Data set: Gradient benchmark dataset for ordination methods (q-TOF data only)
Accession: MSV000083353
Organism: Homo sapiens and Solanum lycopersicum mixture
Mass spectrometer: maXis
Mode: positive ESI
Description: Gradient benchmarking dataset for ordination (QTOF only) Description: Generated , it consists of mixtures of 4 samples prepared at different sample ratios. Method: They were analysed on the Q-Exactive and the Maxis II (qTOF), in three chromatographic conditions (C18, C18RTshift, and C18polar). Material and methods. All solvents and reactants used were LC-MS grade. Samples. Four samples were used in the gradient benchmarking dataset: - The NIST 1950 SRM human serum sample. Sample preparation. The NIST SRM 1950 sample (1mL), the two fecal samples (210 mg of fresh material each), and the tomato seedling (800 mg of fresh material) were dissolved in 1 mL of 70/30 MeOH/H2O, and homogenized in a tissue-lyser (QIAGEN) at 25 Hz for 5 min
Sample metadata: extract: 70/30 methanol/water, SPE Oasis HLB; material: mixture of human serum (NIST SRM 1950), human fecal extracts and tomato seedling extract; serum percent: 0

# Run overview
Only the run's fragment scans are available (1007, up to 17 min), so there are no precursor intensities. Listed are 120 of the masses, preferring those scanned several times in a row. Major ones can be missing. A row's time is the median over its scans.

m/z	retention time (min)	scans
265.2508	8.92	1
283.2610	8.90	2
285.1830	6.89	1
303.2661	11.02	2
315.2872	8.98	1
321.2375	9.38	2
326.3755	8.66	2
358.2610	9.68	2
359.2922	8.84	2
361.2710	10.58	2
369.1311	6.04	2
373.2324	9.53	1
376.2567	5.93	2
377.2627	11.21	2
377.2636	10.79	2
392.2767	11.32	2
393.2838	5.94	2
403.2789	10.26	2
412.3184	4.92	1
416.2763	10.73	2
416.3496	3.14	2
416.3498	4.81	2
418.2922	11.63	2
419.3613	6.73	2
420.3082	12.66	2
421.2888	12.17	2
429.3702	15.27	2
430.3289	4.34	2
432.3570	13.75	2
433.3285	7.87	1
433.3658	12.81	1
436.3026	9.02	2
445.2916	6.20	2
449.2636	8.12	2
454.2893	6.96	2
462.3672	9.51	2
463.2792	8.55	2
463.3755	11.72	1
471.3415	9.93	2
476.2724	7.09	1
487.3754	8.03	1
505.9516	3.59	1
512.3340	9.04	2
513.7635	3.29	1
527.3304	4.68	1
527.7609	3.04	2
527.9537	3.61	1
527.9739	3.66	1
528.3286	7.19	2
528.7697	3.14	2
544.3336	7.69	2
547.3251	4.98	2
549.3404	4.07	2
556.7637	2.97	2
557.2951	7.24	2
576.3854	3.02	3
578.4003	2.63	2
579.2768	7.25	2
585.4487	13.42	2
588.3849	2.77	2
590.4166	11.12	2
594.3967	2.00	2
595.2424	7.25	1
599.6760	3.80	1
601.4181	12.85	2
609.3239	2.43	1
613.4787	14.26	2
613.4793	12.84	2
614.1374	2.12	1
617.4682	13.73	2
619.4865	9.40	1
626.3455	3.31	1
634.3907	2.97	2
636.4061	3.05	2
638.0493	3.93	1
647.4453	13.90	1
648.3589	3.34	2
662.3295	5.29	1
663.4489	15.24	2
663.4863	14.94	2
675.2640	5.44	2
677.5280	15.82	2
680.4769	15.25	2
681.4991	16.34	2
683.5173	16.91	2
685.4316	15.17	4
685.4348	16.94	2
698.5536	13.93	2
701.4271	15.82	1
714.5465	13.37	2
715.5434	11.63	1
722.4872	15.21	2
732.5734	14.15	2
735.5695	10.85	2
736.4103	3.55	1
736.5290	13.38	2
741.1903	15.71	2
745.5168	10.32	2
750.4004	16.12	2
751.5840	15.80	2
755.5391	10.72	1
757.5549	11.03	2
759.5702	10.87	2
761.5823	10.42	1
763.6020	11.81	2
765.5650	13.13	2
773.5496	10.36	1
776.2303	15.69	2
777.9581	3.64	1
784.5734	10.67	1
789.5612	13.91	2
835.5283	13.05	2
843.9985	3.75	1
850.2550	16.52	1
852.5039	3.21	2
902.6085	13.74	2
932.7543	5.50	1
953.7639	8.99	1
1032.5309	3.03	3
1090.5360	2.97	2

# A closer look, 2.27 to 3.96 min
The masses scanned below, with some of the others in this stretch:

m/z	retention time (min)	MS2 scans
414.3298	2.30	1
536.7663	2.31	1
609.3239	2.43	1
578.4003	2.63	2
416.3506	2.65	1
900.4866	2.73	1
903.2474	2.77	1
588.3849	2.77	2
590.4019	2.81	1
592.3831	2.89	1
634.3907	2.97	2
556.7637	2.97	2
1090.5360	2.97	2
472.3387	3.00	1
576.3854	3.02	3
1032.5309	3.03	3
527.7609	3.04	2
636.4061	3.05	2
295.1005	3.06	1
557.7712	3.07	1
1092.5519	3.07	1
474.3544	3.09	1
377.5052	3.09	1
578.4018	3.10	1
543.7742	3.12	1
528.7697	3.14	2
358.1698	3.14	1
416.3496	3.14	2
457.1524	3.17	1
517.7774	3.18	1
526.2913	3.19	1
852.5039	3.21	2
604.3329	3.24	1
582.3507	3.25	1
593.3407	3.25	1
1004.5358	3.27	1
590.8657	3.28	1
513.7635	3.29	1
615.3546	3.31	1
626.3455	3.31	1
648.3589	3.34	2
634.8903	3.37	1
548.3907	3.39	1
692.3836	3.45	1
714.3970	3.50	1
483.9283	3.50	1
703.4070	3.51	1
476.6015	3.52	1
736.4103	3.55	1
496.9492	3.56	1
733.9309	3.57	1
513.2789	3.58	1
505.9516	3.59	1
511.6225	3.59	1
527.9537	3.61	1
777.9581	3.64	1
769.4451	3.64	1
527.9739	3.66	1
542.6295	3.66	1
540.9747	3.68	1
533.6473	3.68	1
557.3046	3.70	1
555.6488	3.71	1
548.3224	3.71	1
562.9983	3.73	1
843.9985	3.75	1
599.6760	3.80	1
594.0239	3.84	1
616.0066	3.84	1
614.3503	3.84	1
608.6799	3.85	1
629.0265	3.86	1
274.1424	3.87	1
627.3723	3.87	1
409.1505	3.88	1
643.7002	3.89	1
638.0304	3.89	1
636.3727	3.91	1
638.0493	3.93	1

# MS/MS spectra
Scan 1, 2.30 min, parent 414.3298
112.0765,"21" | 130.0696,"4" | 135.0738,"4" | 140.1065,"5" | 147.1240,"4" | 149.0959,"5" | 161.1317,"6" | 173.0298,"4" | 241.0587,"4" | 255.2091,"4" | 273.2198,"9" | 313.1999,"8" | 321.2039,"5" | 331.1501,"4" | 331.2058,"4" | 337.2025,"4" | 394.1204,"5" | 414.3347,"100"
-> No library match. Formula: undetermined. By mass alone: 161.1317 C12H17+, 149.0959 C10H13O+, 147.1240 C5H15N4O+, 140.1065 C8H14NO+.

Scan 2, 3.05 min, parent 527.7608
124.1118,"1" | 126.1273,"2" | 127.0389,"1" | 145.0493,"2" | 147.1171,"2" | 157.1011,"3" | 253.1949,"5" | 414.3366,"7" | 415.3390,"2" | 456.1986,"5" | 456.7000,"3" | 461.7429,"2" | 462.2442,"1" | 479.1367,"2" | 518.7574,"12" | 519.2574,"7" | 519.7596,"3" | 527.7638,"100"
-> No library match. Formula: undetermined. By mass alone: 157.1011 C12H13+, 145.0493 C6H9O4+, 127.0389 C6H7O3+, 126.1273 C8H16N+, 124.1118 C8H14N+.

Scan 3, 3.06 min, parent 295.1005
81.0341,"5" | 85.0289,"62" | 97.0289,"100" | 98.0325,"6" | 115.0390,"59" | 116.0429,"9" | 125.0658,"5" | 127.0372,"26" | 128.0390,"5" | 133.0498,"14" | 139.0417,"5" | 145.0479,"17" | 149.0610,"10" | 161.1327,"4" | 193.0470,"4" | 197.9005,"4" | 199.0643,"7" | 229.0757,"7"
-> Composition C11H19O9+; not identified further. A better scan would help confirm this.
Annotated peaks:
  133.0498: C5H9O4+
  115.0390: C5H7O3+
  97.0289: C5H5O2+
  85.0289: C4H5O2+
  81.0341: C5H5O+

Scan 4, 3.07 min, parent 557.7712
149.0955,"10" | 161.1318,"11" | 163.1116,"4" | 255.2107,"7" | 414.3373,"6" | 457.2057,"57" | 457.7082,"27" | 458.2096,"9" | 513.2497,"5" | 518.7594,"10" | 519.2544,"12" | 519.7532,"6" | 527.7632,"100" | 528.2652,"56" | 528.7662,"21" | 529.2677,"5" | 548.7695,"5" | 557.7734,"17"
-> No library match. Formula: undetermined. Losses from the precursor: CH2O to 527.7632. By mass alone: 161.1318 C12H17+, 149.0955 C10H13O+.

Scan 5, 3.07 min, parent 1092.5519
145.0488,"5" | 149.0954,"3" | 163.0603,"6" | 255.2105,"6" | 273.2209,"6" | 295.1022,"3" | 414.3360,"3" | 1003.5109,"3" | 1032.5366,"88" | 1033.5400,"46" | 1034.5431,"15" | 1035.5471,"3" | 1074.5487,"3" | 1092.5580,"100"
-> Best ion formula, uncertain: C52H86NO23+.
Candidates for C52H85NO23 [M+H]+, with the chance of each:
  CC(=O)OC1CC(C)CNC12OC1CC3C4CCC5CC(OC6OC(CO)C(OC7OC(CO)C(O)C(OC8OCC(O)C(O)C8O)C7OC7OC(CO)C(O)C(O)C7O)C(O)C6O)CCC5(C)C4CCC3(C)C1C2C (0.40)
  not listed (0.60)
Annotated peaks:
  1092.5580: C52H86NO23+ (precursor)
  1033.5400: C50H83NO21+•
  1032.5366: C50H82NO21+ (loss of C2H4O2)
  273.2209: C19H29O+
  255.2105: C19H27+
  163.0603: C6H11O5+
  145.0488: C6H9O4+

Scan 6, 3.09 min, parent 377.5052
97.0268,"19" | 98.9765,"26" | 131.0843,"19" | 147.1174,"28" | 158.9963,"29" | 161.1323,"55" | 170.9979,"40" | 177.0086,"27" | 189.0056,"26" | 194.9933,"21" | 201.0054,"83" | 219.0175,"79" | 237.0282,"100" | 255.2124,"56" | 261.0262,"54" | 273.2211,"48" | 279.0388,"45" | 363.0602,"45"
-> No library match. Formula: undetermined. By mass alone: 161.1323 C12H17+.

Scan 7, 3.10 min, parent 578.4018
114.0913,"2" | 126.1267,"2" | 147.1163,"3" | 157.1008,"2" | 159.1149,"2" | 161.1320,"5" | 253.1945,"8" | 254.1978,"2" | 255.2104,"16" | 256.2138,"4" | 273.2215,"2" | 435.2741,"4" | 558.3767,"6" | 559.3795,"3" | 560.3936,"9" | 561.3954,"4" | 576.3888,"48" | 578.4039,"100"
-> Composition C33H56NO7+; not identified further.

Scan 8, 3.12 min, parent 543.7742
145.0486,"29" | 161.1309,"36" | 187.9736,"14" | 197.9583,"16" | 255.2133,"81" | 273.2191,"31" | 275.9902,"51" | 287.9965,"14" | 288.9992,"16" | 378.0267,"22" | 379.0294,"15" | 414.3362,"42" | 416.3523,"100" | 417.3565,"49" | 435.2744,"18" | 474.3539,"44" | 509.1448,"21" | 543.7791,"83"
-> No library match. Formula: undetermined.

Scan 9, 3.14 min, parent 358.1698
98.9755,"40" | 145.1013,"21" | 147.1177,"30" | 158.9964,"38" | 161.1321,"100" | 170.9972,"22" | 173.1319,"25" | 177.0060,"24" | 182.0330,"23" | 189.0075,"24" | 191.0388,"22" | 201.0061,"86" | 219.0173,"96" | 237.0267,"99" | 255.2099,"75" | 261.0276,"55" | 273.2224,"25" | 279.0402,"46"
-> Likely calcium adduct ion: CaC10H30N4O7+.

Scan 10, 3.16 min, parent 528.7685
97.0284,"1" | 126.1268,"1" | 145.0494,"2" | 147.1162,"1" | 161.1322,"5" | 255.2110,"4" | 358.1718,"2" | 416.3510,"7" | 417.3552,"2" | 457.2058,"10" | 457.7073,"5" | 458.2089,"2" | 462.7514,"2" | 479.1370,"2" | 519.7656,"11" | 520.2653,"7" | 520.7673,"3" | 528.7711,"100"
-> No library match. Formula: undetermined. By mass alone: 161.1322 C12H17+, 147.1162 C11H15+, 145.0494 C6H9O4+, 97.0284 C5H5O2+.

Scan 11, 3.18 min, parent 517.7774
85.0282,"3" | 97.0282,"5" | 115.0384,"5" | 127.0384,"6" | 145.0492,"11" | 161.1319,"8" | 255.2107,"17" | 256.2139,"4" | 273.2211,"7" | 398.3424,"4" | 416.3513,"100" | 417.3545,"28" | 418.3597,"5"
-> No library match. Formula: undetermined. By mass alone: 161.1319 C12H17+, 145.0492 C6H9O4+, 127.0384 C6H7O3+, 97.0282 C5H5O2+.

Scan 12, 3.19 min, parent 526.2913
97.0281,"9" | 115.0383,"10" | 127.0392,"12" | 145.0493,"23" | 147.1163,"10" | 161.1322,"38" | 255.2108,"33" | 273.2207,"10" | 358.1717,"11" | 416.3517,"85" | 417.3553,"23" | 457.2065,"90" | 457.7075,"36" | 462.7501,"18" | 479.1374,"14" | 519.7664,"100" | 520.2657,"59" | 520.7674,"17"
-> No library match. Formula: undetermined. By mass alone: 161.1322 C12H17+, 147.1163 C11H15+, 145.0493 C6H9O4+, 127.0392 C6H7O3+, 115.0383 C5H7O3+, 97.0281 C5H5O2+.

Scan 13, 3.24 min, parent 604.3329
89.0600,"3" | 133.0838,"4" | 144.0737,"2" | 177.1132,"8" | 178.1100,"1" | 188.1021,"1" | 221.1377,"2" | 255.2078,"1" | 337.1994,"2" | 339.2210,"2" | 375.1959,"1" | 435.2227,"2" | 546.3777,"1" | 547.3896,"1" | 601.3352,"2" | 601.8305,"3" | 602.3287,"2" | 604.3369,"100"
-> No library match. Formula: undetermined. By mass alone: 89.0600 C4H9O2+.

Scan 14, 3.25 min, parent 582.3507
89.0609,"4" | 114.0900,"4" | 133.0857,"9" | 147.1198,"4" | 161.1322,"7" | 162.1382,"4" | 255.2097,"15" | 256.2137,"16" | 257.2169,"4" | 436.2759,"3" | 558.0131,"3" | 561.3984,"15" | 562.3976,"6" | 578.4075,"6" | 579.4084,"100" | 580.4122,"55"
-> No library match. Formula: undetermined. By mass alone: 161.1322 C12H17+, 133.0857 C6H13O3+.

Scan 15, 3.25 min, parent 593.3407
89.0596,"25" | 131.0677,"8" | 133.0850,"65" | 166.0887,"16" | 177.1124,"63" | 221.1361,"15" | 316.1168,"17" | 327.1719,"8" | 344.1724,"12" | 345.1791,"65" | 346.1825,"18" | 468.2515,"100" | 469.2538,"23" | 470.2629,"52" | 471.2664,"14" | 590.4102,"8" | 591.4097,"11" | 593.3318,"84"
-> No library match. Formula: undetermined. By mass alone: 89.0596 C4H9O2+.

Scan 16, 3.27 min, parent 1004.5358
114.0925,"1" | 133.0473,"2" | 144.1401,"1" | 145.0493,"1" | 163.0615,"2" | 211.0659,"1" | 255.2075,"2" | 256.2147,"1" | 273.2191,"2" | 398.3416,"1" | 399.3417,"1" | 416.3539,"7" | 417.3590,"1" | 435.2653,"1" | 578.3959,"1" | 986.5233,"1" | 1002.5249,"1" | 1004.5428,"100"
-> Composition C49H82NO20+; not identified further. A better scan would help confirm this.

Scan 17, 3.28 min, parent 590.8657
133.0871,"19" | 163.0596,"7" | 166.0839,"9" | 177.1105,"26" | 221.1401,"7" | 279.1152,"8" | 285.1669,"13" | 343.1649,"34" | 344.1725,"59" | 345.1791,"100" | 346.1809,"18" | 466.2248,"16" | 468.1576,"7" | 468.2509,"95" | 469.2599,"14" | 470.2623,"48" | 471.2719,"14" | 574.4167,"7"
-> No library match. Formula: undetermined. By mass alone: 163.0596 C6H11O5+.

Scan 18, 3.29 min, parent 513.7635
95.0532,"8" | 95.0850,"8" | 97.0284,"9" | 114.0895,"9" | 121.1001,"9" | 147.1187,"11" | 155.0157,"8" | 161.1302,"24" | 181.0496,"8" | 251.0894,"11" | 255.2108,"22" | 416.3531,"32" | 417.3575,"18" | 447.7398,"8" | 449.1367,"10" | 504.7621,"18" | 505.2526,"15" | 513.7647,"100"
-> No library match. Formula: undetermined. By mass alone: 97.0284 C5H5O2+, 95.0850 C7H11+.

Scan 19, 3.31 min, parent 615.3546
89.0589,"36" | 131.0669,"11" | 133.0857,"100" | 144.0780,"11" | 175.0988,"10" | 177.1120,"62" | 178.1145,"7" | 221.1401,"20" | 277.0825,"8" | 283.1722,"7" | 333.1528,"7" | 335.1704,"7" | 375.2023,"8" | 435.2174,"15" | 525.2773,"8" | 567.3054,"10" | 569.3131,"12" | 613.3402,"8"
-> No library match. Formula: undetermined. By mass alone: 133.0857 C6H13O3+, 89.0589 C4H9O2+.

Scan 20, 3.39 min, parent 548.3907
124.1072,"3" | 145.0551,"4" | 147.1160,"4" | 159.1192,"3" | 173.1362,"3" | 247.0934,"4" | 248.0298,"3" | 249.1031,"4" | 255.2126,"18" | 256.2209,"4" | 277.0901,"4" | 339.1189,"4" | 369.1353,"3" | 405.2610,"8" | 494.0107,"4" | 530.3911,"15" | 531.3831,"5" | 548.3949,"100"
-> Best ion formula, uncertain: C32H54NO6+.

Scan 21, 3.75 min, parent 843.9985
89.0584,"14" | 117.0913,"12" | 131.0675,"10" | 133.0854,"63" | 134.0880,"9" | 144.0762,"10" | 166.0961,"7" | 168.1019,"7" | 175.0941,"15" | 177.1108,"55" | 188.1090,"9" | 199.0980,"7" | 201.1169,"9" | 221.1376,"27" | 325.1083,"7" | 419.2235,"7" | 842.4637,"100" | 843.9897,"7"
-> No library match. Formula: undetermined. By mass alone: 168.1019 C9H14NO2+, 144.0762 C5H10N3O2+, 133.0854 C6H13O3+, 117.0913 C6H13O2+.

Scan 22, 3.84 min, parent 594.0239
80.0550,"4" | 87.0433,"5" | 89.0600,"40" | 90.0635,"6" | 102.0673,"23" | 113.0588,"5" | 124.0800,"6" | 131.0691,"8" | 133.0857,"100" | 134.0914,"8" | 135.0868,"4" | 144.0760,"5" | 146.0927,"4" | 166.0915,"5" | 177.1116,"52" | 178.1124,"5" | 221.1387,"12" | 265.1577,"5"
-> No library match. Formula: undetermined. By mass alone: 144.0760 C5H10N3O2+, 133.0857 C6H13O3+, 89.0600 C4H9O2+, 87.0433 C4H7O2+.

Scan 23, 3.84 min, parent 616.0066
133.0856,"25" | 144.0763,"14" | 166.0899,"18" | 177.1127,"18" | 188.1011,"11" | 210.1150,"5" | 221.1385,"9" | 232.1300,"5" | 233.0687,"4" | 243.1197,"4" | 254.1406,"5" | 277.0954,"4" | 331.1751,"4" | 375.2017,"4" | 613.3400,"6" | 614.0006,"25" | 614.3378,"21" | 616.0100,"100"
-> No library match. Formula: undetermined. By mass alone: 144.0763 C5H10N3O2+, 133.0856 C6H13O3+.

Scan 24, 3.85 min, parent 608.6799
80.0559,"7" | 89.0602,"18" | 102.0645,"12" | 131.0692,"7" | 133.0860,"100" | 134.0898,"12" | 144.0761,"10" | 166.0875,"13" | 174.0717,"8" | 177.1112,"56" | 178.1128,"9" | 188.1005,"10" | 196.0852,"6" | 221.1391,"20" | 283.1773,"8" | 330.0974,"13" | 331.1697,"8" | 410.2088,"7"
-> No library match. Formula: undetermined. By mass alone: 144.0761 C5H10N3O2+, 133.0860 C6H13O3+.

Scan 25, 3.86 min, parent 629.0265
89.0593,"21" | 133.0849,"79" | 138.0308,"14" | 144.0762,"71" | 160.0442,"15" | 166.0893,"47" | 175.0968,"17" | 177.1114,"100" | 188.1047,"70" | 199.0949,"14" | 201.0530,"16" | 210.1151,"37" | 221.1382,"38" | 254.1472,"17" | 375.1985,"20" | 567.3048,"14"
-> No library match. Formula: undetermined. By mass alone: 144.0762 C5H10N3O2+, 89.0593 C4H9O2+.

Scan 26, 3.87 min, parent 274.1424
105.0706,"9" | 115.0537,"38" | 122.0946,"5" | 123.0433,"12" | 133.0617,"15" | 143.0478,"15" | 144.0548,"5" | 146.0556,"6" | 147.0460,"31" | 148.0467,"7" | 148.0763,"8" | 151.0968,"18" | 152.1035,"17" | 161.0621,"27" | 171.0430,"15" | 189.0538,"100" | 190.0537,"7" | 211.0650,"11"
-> Best ion formula, uncertain: C16H20NO3+. A better scan would help confirm this.
Annotated peaks:
  189.0538: C11H9O3+ (loss of C5H11N)
  171.0430: C11H7O2+
  143.0478: C10H7O+
  123.0433: C7H7O2+
  115.0537: C9H7+
  105.0706: C8H9+

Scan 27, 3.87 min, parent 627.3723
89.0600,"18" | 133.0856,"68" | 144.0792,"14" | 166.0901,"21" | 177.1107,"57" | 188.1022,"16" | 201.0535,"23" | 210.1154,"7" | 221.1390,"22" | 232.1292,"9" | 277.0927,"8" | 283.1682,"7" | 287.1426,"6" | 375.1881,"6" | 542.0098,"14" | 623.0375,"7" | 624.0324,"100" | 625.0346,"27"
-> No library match. Formula: undetermined. By mass alone: 133.0856 C6H13O3+, 89.0600 C4H9O2+.

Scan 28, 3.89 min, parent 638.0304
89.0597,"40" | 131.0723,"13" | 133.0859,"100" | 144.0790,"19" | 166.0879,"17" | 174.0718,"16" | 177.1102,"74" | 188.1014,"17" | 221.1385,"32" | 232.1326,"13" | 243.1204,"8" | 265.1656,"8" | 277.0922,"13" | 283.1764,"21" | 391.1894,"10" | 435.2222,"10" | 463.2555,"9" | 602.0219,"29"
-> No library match. Formula: undetermined. By mass alone: 133.0859 C6H13O3+, 89.0597 C4H9O2+.

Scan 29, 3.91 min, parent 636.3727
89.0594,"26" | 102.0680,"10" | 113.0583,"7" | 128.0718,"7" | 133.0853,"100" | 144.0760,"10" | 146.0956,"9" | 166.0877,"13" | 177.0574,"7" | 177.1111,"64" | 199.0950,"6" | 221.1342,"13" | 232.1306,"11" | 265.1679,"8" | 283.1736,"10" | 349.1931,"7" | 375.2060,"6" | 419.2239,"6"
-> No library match. Formula: undetermined. By mass alone: 146.0956 C10H12N+, 144.0760 C5H10N3O2+, 133.0853 C6H13O3+, 89.0594 C4H9O2+.

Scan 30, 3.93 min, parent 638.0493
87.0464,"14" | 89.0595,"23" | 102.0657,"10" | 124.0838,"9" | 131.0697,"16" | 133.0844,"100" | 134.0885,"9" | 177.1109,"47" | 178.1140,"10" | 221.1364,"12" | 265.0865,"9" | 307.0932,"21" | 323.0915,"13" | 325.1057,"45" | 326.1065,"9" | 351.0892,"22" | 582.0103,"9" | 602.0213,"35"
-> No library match. Formula: undetermined. By mass alone: 131.0697 C6H11O3+, 102.0657 C3H8N3O+, 89.0595 C4H9O2+.

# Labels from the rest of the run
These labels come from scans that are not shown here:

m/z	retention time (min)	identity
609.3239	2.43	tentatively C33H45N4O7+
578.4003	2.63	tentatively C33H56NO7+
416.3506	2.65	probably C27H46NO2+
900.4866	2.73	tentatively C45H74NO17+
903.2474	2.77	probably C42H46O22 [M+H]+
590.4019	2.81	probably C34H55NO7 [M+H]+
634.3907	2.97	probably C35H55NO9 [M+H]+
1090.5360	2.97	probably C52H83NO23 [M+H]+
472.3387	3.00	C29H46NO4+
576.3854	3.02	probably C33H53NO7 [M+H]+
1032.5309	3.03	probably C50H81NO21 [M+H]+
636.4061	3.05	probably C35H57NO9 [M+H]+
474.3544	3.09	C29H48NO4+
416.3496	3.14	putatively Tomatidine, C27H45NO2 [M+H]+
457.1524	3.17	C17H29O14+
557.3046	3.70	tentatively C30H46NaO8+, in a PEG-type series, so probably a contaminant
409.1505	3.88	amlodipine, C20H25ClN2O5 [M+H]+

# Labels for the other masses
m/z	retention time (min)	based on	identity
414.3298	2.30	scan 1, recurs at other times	unassigned (perhaps background, or a peak's tail)
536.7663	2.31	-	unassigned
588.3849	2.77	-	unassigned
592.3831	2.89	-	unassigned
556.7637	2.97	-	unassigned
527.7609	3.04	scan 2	unassigned
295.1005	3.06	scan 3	probably C11H19O9+
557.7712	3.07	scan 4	unassigned
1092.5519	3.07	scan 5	tentatively C52H86NO23+
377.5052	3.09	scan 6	unassigned
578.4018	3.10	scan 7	probably C33H56NO7+
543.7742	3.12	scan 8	unassigned
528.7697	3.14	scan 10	unassigned
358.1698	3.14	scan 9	probably a calcium adduct ion
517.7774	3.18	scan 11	unassigned
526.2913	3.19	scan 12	unassigned
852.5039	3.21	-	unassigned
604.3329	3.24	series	probably a PEG-type polymer or detergent, one of a series 44.026 Da apart in neutral mass
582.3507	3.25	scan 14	unassigned
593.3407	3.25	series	probably a PEG-type polymer or detergent, one of a series 44.026 Da apart in neutral mass
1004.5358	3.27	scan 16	probably C49H82NO20+
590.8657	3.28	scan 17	unassigned
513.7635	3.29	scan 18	unassigned
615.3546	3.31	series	probably a PEG-type polymer or detergent, one of a series 44.026 Da apart in neutral mass
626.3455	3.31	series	probably a PEG-type polymer or detergent, one of a series 44.026 Da apart in neutral mass
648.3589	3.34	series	probably a PEG-type polymer or detergent, one of a series 44.026 Da apart in neutral mass
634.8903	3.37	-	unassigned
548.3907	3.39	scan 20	tentatively C32H54NO6+
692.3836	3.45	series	probably a PEG-type polymer or detergent, one of a series 44.026 Da apart in neutral mass
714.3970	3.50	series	probably a PEG-type polymer or detergent, one of a series 44.026 Da apart in neutral mass
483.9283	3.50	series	probably a PEG-type polymer or detergent, one of a series 44.026 Da apart in neutral mass
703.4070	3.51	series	probably a PEG-type polymer or detergent, one of a series 44.026 Da apart in neutral mass
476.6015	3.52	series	probably a PEG-type polymer or detergent, one of a series 44.026 Da apart in neutral mass
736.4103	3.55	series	probably a PEG-type polymer or detergent, one of a series 44.026 Da apart in neutral mass
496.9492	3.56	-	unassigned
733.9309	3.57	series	probably a PEG-type polymer or detergent, one of a series 44.026 Da apart in neutral mass
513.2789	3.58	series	probably a PEG-type polymer or detergent, one of a series 44.026 Da apart in neutral mass
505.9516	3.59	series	probably a PEG-type polymer or detergent, one of a series 44.026 Da apart in neutral mass
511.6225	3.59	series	probably a PEG-type polymer or detergent, one of a series 44.026 Da apart in neutral mass
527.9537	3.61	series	probably a PEG-type polymer or detergent, one of a series 44.026 Da apart in neutral mass
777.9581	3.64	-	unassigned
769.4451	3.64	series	probably a PEG-type polymer or detergent, one of a series 44.026 Da apart in neutral mass
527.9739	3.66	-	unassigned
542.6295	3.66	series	probably a PEG-type polymer or detergent, one of a series 44.026 Da apart in neutral mass
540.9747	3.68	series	probably a PEG-type polymer or detergent, one of a series 44.026 Da apart in neutral mass
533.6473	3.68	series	probably a PEG-type polymer or detergent, one of a series 44.026 Da apart in neutral mass
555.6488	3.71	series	probably a PEG-type polymer or detergent, one of a series 44.026 Da apart in neutral mass
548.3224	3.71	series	probably a PEG-type polymer or detergent, one of a series 44.026 Da apart in neutral mass
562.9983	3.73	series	probably a PEG-type polymer or detergent, one of a series 44.026 Da apart in neutral mass
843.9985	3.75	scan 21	unassigned
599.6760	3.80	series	probably a PEG-type polymer or detergent, one of a series 44.026 Da apart in neutral mass
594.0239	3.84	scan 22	unassigned
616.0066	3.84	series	probably a PEG-type polymer or detergent, one of a series 44.026 Da apart in neutral mass
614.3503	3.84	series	probably a PEG-type polymer or detergent, one of a series 44.026 Da apart in neutral mass
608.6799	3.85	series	probably a PEG-type polymer or detergent, one of a series 44.026 Da apart in neutral mass
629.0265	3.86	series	probably a PEG-type polymer or detergent, one of a series 44.026 Da apart in neutral mass
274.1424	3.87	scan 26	tentatively C16H20NO3+
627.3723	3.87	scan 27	unassigned
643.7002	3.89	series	probably a PEG-type polymer or detergent, one of a series 44.026 Da apart in neutral mass
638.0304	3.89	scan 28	unassigned
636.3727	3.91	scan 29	unassigned
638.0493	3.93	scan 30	unassigned